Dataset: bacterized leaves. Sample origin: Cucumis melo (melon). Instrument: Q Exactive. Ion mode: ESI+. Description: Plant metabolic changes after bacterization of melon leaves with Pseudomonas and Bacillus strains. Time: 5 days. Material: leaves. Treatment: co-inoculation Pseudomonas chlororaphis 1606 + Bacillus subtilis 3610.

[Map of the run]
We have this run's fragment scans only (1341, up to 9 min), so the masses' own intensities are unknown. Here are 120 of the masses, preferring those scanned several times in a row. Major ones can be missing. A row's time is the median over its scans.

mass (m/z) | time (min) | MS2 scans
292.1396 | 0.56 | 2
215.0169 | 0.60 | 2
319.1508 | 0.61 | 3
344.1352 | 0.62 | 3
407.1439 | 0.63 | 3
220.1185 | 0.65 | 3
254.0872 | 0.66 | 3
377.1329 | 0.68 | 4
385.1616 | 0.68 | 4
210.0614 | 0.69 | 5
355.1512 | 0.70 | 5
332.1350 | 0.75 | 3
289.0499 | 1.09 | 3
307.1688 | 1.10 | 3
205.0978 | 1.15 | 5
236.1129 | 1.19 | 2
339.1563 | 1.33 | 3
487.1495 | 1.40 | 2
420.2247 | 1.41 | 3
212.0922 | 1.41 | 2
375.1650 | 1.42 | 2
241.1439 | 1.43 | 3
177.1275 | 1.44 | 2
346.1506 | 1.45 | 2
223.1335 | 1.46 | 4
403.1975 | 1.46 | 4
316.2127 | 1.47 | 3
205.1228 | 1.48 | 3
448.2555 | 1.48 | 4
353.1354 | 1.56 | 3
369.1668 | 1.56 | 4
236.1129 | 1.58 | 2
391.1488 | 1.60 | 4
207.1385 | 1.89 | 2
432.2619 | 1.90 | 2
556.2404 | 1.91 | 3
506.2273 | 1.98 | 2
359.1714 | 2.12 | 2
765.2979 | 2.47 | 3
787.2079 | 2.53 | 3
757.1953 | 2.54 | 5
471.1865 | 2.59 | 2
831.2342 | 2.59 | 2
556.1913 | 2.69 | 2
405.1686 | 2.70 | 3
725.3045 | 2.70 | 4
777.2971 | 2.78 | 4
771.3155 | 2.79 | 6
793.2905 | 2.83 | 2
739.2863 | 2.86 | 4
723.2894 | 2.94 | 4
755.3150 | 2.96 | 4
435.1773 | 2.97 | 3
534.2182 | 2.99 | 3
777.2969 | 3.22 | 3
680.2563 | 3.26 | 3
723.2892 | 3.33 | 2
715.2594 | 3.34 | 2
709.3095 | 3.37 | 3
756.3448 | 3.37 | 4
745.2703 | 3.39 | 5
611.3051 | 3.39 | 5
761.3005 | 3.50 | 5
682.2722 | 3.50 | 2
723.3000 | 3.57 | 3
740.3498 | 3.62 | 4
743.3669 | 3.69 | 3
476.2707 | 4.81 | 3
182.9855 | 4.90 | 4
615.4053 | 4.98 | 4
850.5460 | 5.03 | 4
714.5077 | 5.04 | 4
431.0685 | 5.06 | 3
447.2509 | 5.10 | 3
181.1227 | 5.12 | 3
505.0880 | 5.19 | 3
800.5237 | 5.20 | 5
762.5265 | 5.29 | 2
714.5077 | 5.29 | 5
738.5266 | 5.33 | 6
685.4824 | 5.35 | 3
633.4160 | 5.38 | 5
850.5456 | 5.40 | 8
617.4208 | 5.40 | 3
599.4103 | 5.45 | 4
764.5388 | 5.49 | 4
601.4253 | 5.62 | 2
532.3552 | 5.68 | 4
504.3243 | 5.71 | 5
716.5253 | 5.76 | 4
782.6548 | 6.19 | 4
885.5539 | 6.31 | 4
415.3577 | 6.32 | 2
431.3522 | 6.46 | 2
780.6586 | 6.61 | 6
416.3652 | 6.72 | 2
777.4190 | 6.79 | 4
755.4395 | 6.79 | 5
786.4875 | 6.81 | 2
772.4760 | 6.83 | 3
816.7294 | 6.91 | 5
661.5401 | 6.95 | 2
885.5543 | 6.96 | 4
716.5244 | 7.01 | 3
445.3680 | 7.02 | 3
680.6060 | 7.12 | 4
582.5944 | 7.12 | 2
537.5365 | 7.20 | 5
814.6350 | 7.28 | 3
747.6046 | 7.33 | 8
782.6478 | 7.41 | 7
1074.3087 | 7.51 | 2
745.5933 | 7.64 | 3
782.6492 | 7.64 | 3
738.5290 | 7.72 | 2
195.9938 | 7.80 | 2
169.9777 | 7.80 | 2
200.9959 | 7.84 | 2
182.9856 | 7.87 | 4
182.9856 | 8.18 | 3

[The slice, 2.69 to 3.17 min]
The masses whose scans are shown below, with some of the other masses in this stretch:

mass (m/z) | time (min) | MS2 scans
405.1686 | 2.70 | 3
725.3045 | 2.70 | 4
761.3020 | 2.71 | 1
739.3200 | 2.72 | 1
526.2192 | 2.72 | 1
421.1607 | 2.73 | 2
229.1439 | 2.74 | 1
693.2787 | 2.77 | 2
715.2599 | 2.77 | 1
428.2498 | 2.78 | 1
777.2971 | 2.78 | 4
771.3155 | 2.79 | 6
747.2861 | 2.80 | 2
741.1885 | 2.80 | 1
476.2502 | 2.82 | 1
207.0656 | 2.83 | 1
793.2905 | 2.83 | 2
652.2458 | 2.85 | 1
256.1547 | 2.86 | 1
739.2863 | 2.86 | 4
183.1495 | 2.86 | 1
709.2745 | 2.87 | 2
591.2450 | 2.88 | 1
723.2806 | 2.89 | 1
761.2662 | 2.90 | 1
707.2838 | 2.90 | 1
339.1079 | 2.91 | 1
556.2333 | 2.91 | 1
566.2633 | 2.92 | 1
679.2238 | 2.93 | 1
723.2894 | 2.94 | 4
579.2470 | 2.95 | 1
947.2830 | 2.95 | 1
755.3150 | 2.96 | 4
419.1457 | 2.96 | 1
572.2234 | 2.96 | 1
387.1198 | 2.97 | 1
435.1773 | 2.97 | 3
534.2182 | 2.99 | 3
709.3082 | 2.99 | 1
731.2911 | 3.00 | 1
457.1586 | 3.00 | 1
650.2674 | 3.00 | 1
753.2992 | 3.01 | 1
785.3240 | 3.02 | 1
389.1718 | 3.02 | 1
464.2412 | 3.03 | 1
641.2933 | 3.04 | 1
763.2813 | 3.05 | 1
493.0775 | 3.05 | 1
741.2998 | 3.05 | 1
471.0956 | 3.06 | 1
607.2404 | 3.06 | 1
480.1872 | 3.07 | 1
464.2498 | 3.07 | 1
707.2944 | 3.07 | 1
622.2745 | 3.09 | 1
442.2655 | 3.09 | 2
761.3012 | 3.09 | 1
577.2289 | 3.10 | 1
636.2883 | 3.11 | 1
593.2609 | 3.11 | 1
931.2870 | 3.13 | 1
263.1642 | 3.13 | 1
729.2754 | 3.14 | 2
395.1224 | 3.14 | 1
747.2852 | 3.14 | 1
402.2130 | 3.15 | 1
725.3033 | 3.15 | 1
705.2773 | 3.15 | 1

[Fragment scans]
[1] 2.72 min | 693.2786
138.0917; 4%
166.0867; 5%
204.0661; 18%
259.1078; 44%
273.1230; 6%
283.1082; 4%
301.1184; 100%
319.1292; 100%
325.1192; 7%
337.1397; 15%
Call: Best ion formula, uncertain: C35H41N4O11+.
Assigned peaks:
- 138.0917 C8H12NO+
- 166.0867 C9H12NO2+
- 204.0661 C11H10NO3+
- 259.1078 C14H15N2O3+
- 273.1230 C15H17N2O3+
- 283.1082 C16H15N2O3+
- 301.1184 C16H17N2O4+
- 319.1292 C16H19N2O5+
- 325.1192 C18H17N2O4+
- 337.1397 C16H21N2O6+

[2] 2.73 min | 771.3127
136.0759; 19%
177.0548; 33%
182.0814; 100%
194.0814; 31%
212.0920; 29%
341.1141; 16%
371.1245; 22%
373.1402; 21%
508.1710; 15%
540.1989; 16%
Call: Small ions: 136.0759 C8H10NO+. Possible markers: 136.0759 (tyrosine immonium).

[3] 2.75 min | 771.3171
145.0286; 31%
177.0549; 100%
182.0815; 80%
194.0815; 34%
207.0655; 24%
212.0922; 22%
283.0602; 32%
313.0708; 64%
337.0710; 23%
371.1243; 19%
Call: No confident match or formula.

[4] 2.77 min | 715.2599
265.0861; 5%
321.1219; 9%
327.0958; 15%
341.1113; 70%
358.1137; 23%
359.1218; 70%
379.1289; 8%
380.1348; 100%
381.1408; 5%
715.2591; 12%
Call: Best ion formula, uncertain: C35H40N4NaO11+.
Assigned peaks:
- 265.0861 C17H13O3+
- 321.1219 C17H18N2NaO3+
- 327.0958 C15H16N2NaO5+
- 358.1137 C15H20NO9+
- 379.1289 C21H19N2O5+
- 380.1348 C18H22NO8+
- 715.2591 C35H40N4NaO11+ precursor

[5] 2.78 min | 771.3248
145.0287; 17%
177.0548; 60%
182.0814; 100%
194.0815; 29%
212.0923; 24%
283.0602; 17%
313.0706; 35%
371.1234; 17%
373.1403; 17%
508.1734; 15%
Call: No annotation.

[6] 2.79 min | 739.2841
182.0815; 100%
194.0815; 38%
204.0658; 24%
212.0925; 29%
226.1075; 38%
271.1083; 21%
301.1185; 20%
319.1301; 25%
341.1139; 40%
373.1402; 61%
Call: Unassigned.

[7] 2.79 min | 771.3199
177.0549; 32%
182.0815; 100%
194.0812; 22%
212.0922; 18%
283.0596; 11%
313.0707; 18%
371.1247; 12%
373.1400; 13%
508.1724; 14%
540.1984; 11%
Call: Unknown.

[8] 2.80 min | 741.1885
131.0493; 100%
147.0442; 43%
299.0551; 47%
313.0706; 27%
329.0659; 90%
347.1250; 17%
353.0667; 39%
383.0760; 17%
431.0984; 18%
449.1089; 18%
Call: C32H37O20+ fits the precursor's mass; [M+H]+ of C32H36O20. Structure not assigned.
Assigned peaks:
- 131.0493 C9H7O+
- 147.0442 C9H7O2+
- 299.0551 C16H11O6+
- 313.0706 C17H13O6+
- 329.0659 C17H13O7+
- 353.0667 C19H13O7+
- 383.0760 C20H15O8+
- 431.0984 C21H19O10+
- 449.1089 C21H21O11+

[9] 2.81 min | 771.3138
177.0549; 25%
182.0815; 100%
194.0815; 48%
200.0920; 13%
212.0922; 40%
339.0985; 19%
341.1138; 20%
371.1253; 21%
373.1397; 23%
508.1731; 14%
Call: Unknown.

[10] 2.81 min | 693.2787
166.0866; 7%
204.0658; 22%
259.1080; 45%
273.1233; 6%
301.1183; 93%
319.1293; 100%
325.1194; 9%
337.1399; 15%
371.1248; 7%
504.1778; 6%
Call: Best ion formula, uncertain: C35H41N4O11+.
Assigned peaks:
- 166.0866 C9H12NO2+
- 204.0658 C11H10NO3+
- 259.1080 C14H15N2O3+
- 273.1233 C15H17N2O3+
- 301.1183 C16H17N2O4+
- 319.1293 C16H19N2O5+
- 325.1194 C18H17N2O4+
- 337.1399 C16H21N2O6+
- 371.1248 C19H19N2O6+
- 504.1778 C27H26N3O7+

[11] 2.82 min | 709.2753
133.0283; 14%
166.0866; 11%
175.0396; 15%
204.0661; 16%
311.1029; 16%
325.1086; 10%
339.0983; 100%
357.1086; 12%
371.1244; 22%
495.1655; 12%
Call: Unknown.

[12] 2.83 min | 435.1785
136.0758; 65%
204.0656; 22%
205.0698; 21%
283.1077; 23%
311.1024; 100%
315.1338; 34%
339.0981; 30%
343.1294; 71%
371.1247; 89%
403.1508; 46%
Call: Likely formula C21H26N2O8 ([M+H]+, ion C21H27N2O8+).
Assigned peaks:
- 136.0758 C8H10NO+
- 204.0656 C11H10NO3+
- 283.1077 C16H15N2O3+
- 315.1338 C17H19N2O4+
- 339.0981 C18H15N2O5+
- 343.1294 C18H19N2O5+
- 371.1247 C19H19N2O6+
- 403.1508 C20H23N2O7+

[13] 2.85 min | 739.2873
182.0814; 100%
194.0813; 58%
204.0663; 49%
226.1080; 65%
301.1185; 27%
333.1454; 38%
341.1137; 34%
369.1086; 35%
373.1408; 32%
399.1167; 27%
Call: Ranked ion formulas (unconfirmed): C41H43N2O11+, score 0.19.

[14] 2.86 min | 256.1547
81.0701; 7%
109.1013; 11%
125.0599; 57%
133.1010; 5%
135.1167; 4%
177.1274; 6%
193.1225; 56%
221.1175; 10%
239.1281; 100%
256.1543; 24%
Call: Likely formula C13H18O4 ([M+NH4]+, ion C13H22NO4+).
Assigned peaks:
- 81.0701 C6H9+
- 109.1013 C8H13+
- 125.0599 C7H9O2+
- 133.1010 C10H13+
- 135.1167 C10H15+
- 177.1274 C12H17O+
- 193.1225 C12H17O2+
- 221.1175 C13H17O3+
- 239.1281 C13H19O4+
- 256.1543 C13H22NO4+ precursor

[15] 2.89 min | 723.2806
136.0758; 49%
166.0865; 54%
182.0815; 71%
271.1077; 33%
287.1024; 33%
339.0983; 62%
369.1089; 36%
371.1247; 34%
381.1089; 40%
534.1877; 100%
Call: Small ions: 136.0758 C8H10NO+. Possible markers: 136.0758 (tyrosine immonium).

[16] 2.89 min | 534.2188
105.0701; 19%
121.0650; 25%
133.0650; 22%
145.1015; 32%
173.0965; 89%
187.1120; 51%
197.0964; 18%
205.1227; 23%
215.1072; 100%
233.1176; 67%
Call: Likely formula C23H32O13 ([M+NH4]+, ion C23H36NO13+).
Assigned peaks:
- 105.0701 C8H9+
- 121.0650 C8H9O+
- 133.0650 C9H9O+
- 145.1015 C11H13+
- 173.0965 C12H13O+
- 187.1120 C13H15O+
- 197.0964 C14H13O+
- 205.1227 C13H17O2+
- 215.1072 C14H15O2+
- 233.1176 C14H17O3+

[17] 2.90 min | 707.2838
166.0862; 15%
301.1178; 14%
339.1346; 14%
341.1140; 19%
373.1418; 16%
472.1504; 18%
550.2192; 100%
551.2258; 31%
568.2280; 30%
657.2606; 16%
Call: No annotation.

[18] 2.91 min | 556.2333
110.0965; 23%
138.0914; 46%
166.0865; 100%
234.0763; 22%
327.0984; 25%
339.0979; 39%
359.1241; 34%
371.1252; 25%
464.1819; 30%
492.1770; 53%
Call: Small ions: 138.0914 C8H12NO+, 110.0965 C7H12N+.

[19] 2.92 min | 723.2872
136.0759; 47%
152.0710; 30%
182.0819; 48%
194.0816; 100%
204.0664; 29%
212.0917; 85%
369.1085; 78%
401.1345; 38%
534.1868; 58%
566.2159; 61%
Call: Small ions: 152.0710 C8H10NO2+, 136.0759 C8H10NO+. Possible markers: 136.0759 (tyrosine immonium).

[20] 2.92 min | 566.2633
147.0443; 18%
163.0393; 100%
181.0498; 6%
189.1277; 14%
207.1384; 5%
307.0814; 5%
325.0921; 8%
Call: Tentatively CC(=O)C=CC1=C(C)C(O)C(OC2OC(COC(=O)C=Cc3ccc(O)c(O)c3)C(O)C(O)C2O)CC1(C)C or a related isomer (C28H36O11, [M+NH4]+).
Assigned peaks:
- 147.0443 C9H7O2+
- 163.0393 C9H7O3+
- 181.0498 C9H9O4+
- 189.1277 C13H17O+
- 207.1384 C13H19O2+
- 307.0814 C15H15O7+
- 325.0921 C15H17O8+
Ranked candidates for C28H36O11 [M+NH4]+:
- CC(=O)C=CC1=C(C)C(O)C(OC2OC(COC(=O)C=Cc3ccc(O)c(O)c3)C(O)C(O)C2O)CC1(C)C (0.27)
- CC1=CC(=O)CC(C)(C)C1(O)C=CC(C)OC1OC(COC(=O)C=Cc2ccc(O)c(O)c2)C(O)C(O)C1O (0.25)
- other (0.48)

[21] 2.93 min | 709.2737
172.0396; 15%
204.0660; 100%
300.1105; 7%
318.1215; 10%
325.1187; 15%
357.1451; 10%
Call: Best ion formula, uncertain: C35H41N4O12+.
Assigned peaks:
- 172.0396 C10H6NO2+
- 204.0660 C11H10NO3+
- 318.1215 C16H18N2O5+•
- 325.1187 C18H17N2O4+
- 357.1451 C19H21N2O5+
Ranked candidates for C35H40N4O12 [M+H]+:
- COC(=O)C1C(=O)c2c([nH]c(Cc3[nH]c(C=O)c(C)c3CCO)c2C)C1c1[nH]c(CC2NC(=O)C(C(O)CO)=C2C(=O)O)c(C)c1CCC(=O)O (in silico) (0.12)
- other (0.88)

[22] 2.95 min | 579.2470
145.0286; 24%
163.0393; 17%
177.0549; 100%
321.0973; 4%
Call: Best ion formula, uncertain: C29H39O12+.
Assigned peaks:
- 145.0286 C9H5O2+
- 163.0393 C9H7O3+
- 177.0549 C10H9O3+
- 321.0973 C16H17O7+

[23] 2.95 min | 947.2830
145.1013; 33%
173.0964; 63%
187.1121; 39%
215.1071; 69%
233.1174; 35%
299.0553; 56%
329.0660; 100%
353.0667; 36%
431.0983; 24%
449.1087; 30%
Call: Small ions: 145.1013 C11H13+.

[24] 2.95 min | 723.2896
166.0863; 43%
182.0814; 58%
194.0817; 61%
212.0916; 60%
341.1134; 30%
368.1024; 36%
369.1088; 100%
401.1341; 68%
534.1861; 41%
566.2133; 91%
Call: No confident match or formula.

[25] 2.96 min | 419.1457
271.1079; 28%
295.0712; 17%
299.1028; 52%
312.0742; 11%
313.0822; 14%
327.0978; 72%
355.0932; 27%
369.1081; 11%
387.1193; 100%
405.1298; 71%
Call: Best ion formula, uncertain: C20H23N2O8+.
Assigned peaks:
- 271.1079 C15H15N2O3+
- 299.1028 C16H15N2O4+
- 312.0742 C16H12N2O5+•
- 313.0822 C16H13N2O5+
- 327.0978 C17H15N2O5+
- 355.0932 C18H15N2O6+
- 369.1081 C19H17N2O6+
- 387.1193 C19H19N2O7+
- 405.1298 C19H21N2O8+

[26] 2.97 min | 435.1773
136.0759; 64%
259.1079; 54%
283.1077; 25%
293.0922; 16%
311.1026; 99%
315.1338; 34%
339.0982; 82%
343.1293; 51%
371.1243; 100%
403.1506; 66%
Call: Likely formula C21H26N2O8 ([M+H]+, ion C21H27N2O8+).
Assigned peaks:
- 136.0759 C8H10NO+
- 259.1079 C14H15N2O3+
- 283.1077 C16H15N2O3+
- 315.1338 C17H19N2O4+
- 339.0982 C18H15N2O5+
- 343.1293 C18H19N2O5+
- 371.1243 C19H19N2O6+
- 403.1506 C20H23N2O7+

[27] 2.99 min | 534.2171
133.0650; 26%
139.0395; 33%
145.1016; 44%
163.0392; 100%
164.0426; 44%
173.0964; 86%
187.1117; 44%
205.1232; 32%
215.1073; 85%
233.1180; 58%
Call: Likely formula C23H32O13 ([M+NH4]+, ion C23H36NO13+).
Assigned peaks:
- 133.0650 C9H9O+
- 139.0395 C7H7O3+
- 145.1016 C11H13+
- 163.0392 C9H7O3+
- 173.0964 C12H13O+
- 187.1117 C13H15O+
- 205.1232 C13H17O2+
- 215.1073 C14H15O2+
- 233.1180 C14H17O3+

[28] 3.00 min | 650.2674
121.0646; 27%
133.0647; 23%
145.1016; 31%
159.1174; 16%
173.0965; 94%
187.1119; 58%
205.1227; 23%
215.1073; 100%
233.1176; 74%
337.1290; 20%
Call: Ion C28H44NO16+; neutral C28H40O16, RDBE 9; structure open.
Assigned peaks:
- 121.0646 C8H9O+
- 133.0647 C9H9O+
- 145.1016 C11H13+
- 159.1174 C12H15+
- 173.0965 C12H13O+
- 187.1119 C13H15O+
- 205.1227 C13H17O2+
- 215.1073 C14H15O2+
- 233.1176 C14H17O3+
- 337.1290 C17H21O7+

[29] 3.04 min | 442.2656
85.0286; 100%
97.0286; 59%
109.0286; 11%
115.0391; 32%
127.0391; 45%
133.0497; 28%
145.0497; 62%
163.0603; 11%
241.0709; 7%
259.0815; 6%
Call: [M+NH4]+ of 2-octoxy-6-[[(2S,3R,4S,5R)-3,4,5-trihydroxyoxan-2-yl]oxymethyl]oxane-3,4,5-triol (C19H36O10); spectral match. CCCCCCCCOC1OC(COC2OCC(O)C(O)C2O)C(O)C(O)C1O Regioisomers cannot be ruled out by MS2.
Assigned peaks:
- 85.0286 C4H5O2+
- 97.0286 C5H5O2+
- 109.0286 C6H5O2+
- 115.0391 C5H7O3+
- 127.0391 C6H7O3+
- 133.0497 C5H9O4+
- 145.0497 C6H9O4+
- 163.0603 C6H11O5+
- 241.0709 C11H13O6+

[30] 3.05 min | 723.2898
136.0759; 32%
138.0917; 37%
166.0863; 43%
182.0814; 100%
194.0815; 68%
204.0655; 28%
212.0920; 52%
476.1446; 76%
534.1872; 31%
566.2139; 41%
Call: Small ions: 138.0917 C8H12NO+, 136.0759 C8H10NO+. Possible markers: 136.0759 (tyrosine immonium).

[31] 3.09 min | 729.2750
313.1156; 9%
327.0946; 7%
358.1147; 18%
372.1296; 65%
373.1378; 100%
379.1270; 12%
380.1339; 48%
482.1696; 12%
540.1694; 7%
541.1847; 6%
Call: Best ion formula, uncertain: C36H42N4NaO11+. Another ion of the same compound would help confirm this.
Assigned peaks:
- 358.1147 C15H20NO9+
- 372.1296 C16H22NO9+
- 373.1378 C17H22N2NaO6+
- 482.1696 C26H25N3NaO5+

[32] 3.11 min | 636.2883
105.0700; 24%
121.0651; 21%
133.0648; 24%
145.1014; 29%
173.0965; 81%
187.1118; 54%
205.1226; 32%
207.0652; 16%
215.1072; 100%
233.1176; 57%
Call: Ranked ion formulas (unconfirmed): C28H46NO15+, score 0.85. Top candidate: [M+NH4]+ of C28H42O15. Assuming C28H46NO15+: fragments: 233.1176 C14H17O3+, 215.1072 C14H15O2+, 207.0652 C11H11O4+, 205.1226 C13H17O2+, 187.1118 C13H15O+, 173.0965 C12H13O+, 145.1014 C11H13+, 133.0648 C9H9O+, 121.0651 C8H9O+, 105.0700 C8H9+.

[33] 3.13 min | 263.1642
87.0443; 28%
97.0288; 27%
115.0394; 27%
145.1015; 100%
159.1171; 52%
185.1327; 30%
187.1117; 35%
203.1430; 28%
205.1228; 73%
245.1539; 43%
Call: Ion formula C16H23O3+; adduct and structure open.
Assigned peaks:
- 87.0443 C4H7O2+
- 97.0288 C5H5O2+
- 115.0394 C5H7O3+
- 145.1015 C11H13+
- 159.1171 C12H15+
- 185.1327 C14H17+
- 187.1117 C13H15O+
- 203.1430 C14H19O+
- 205.1228 C13H17O2+
- 245.1539 C16H21O2+

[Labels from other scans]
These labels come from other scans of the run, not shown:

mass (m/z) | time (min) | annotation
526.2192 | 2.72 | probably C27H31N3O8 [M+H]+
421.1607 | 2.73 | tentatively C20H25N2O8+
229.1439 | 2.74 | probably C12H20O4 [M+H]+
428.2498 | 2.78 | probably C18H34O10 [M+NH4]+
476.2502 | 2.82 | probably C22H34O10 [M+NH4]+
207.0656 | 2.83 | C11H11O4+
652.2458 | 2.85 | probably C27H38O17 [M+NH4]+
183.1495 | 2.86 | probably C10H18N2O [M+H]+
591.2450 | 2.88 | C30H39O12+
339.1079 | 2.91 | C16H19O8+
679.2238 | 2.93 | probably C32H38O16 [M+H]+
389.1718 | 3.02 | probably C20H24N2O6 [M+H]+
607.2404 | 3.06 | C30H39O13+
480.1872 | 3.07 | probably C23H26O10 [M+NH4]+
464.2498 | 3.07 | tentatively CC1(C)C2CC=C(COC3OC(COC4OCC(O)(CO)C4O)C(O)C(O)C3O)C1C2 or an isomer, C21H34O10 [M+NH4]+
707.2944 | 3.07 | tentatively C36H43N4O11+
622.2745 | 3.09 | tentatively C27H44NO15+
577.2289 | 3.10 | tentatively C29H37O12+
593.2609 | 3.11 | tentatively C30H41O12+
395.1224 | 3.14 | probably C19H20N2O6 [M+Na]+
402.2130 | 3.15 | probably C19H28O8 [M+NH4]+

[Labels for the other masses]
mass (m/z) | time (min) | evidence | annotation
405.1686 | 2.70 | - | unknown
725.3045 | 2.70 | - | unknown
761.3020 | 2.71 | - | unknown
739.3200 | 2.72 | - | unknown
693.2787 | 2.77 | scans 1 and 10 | tentatively C35H41N4O11+
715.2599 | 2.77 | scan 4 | tentatively C35H40N4NaO11+
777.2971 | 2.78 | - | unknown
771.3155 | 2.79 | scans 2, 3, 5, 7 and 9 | unknown
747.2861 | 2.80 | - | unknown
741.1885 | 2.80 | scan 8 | probably C32H36O20 [M+H]+
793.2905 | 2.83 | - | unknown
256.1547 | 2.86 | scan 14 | probably C13H18O4 [M+NH4]+
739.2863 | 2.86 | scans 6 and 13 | unknown
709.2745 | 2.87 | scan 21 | tentatively C35H41N4O12+
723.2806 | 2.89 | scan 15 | unknown
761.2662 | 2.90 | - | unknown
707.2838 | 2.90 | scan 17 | unknown
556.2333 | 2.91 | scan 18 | unknown
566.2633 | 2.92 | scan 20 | tentatively CC(=O)C=CC1=C(C)C(O)C(OC2OC(COC(=O)C=Cc3ccc(O)c(O)c3)C(O)C(O)C2O)CC1(C)C or an isomer, C28H36O11 [M+NH4]+
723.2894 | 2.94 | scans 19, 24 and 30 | unknown
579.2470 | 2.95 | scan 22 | tentatively C29H39O12+
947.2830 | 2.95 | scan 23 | unknown
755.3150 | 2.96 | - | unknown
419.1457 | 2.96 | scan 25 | tentatively C20H23N2O8+
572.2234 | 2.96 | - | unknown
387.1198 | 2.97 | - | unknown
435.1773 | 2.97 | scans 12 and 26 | probably C21H26N2O8 [M+H]+
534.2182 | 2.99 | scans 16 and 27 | probably C23H32O13 [M+NH4]+
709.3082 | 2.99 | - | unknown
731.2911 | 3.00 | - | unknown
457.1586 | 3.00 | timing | probably [M+Na]+ of the molecule that gives 435.1773 (C21H26N2O8)
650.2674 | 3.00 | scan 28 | C28H44NO16+
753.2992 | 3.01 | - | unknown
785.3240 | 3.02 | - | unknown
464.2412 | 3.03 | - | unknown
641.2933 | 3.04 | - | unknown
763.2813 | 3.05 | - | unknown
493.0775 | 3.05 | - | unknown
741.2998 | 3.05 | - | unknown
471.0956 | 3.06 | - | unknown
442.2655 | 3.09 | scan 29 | putatively 2-octoxy-6-[[(2S,3R,4S,5R)-3,4,5-trihydroxyoxan-2-yl]oxymethyl]oxane-3,4,5-triol or an isomer, C19H36O10 [M+NH4]+
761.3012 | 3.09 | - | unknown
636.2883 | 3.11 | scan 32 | unknown
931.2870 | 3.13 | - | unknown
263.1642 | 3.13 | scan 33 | C16H23O3+
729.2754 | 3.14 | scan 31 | tentatively C36H42N4NaO11+
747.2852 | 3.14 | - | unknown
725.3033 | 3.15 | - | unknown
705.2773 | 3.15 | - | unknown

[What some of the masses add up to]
- At 2.97 min, 2 masses probably come from one molecule, C21H26N2O8: 435.1773 [M+H]+ and 457.1586 [M+Na]+.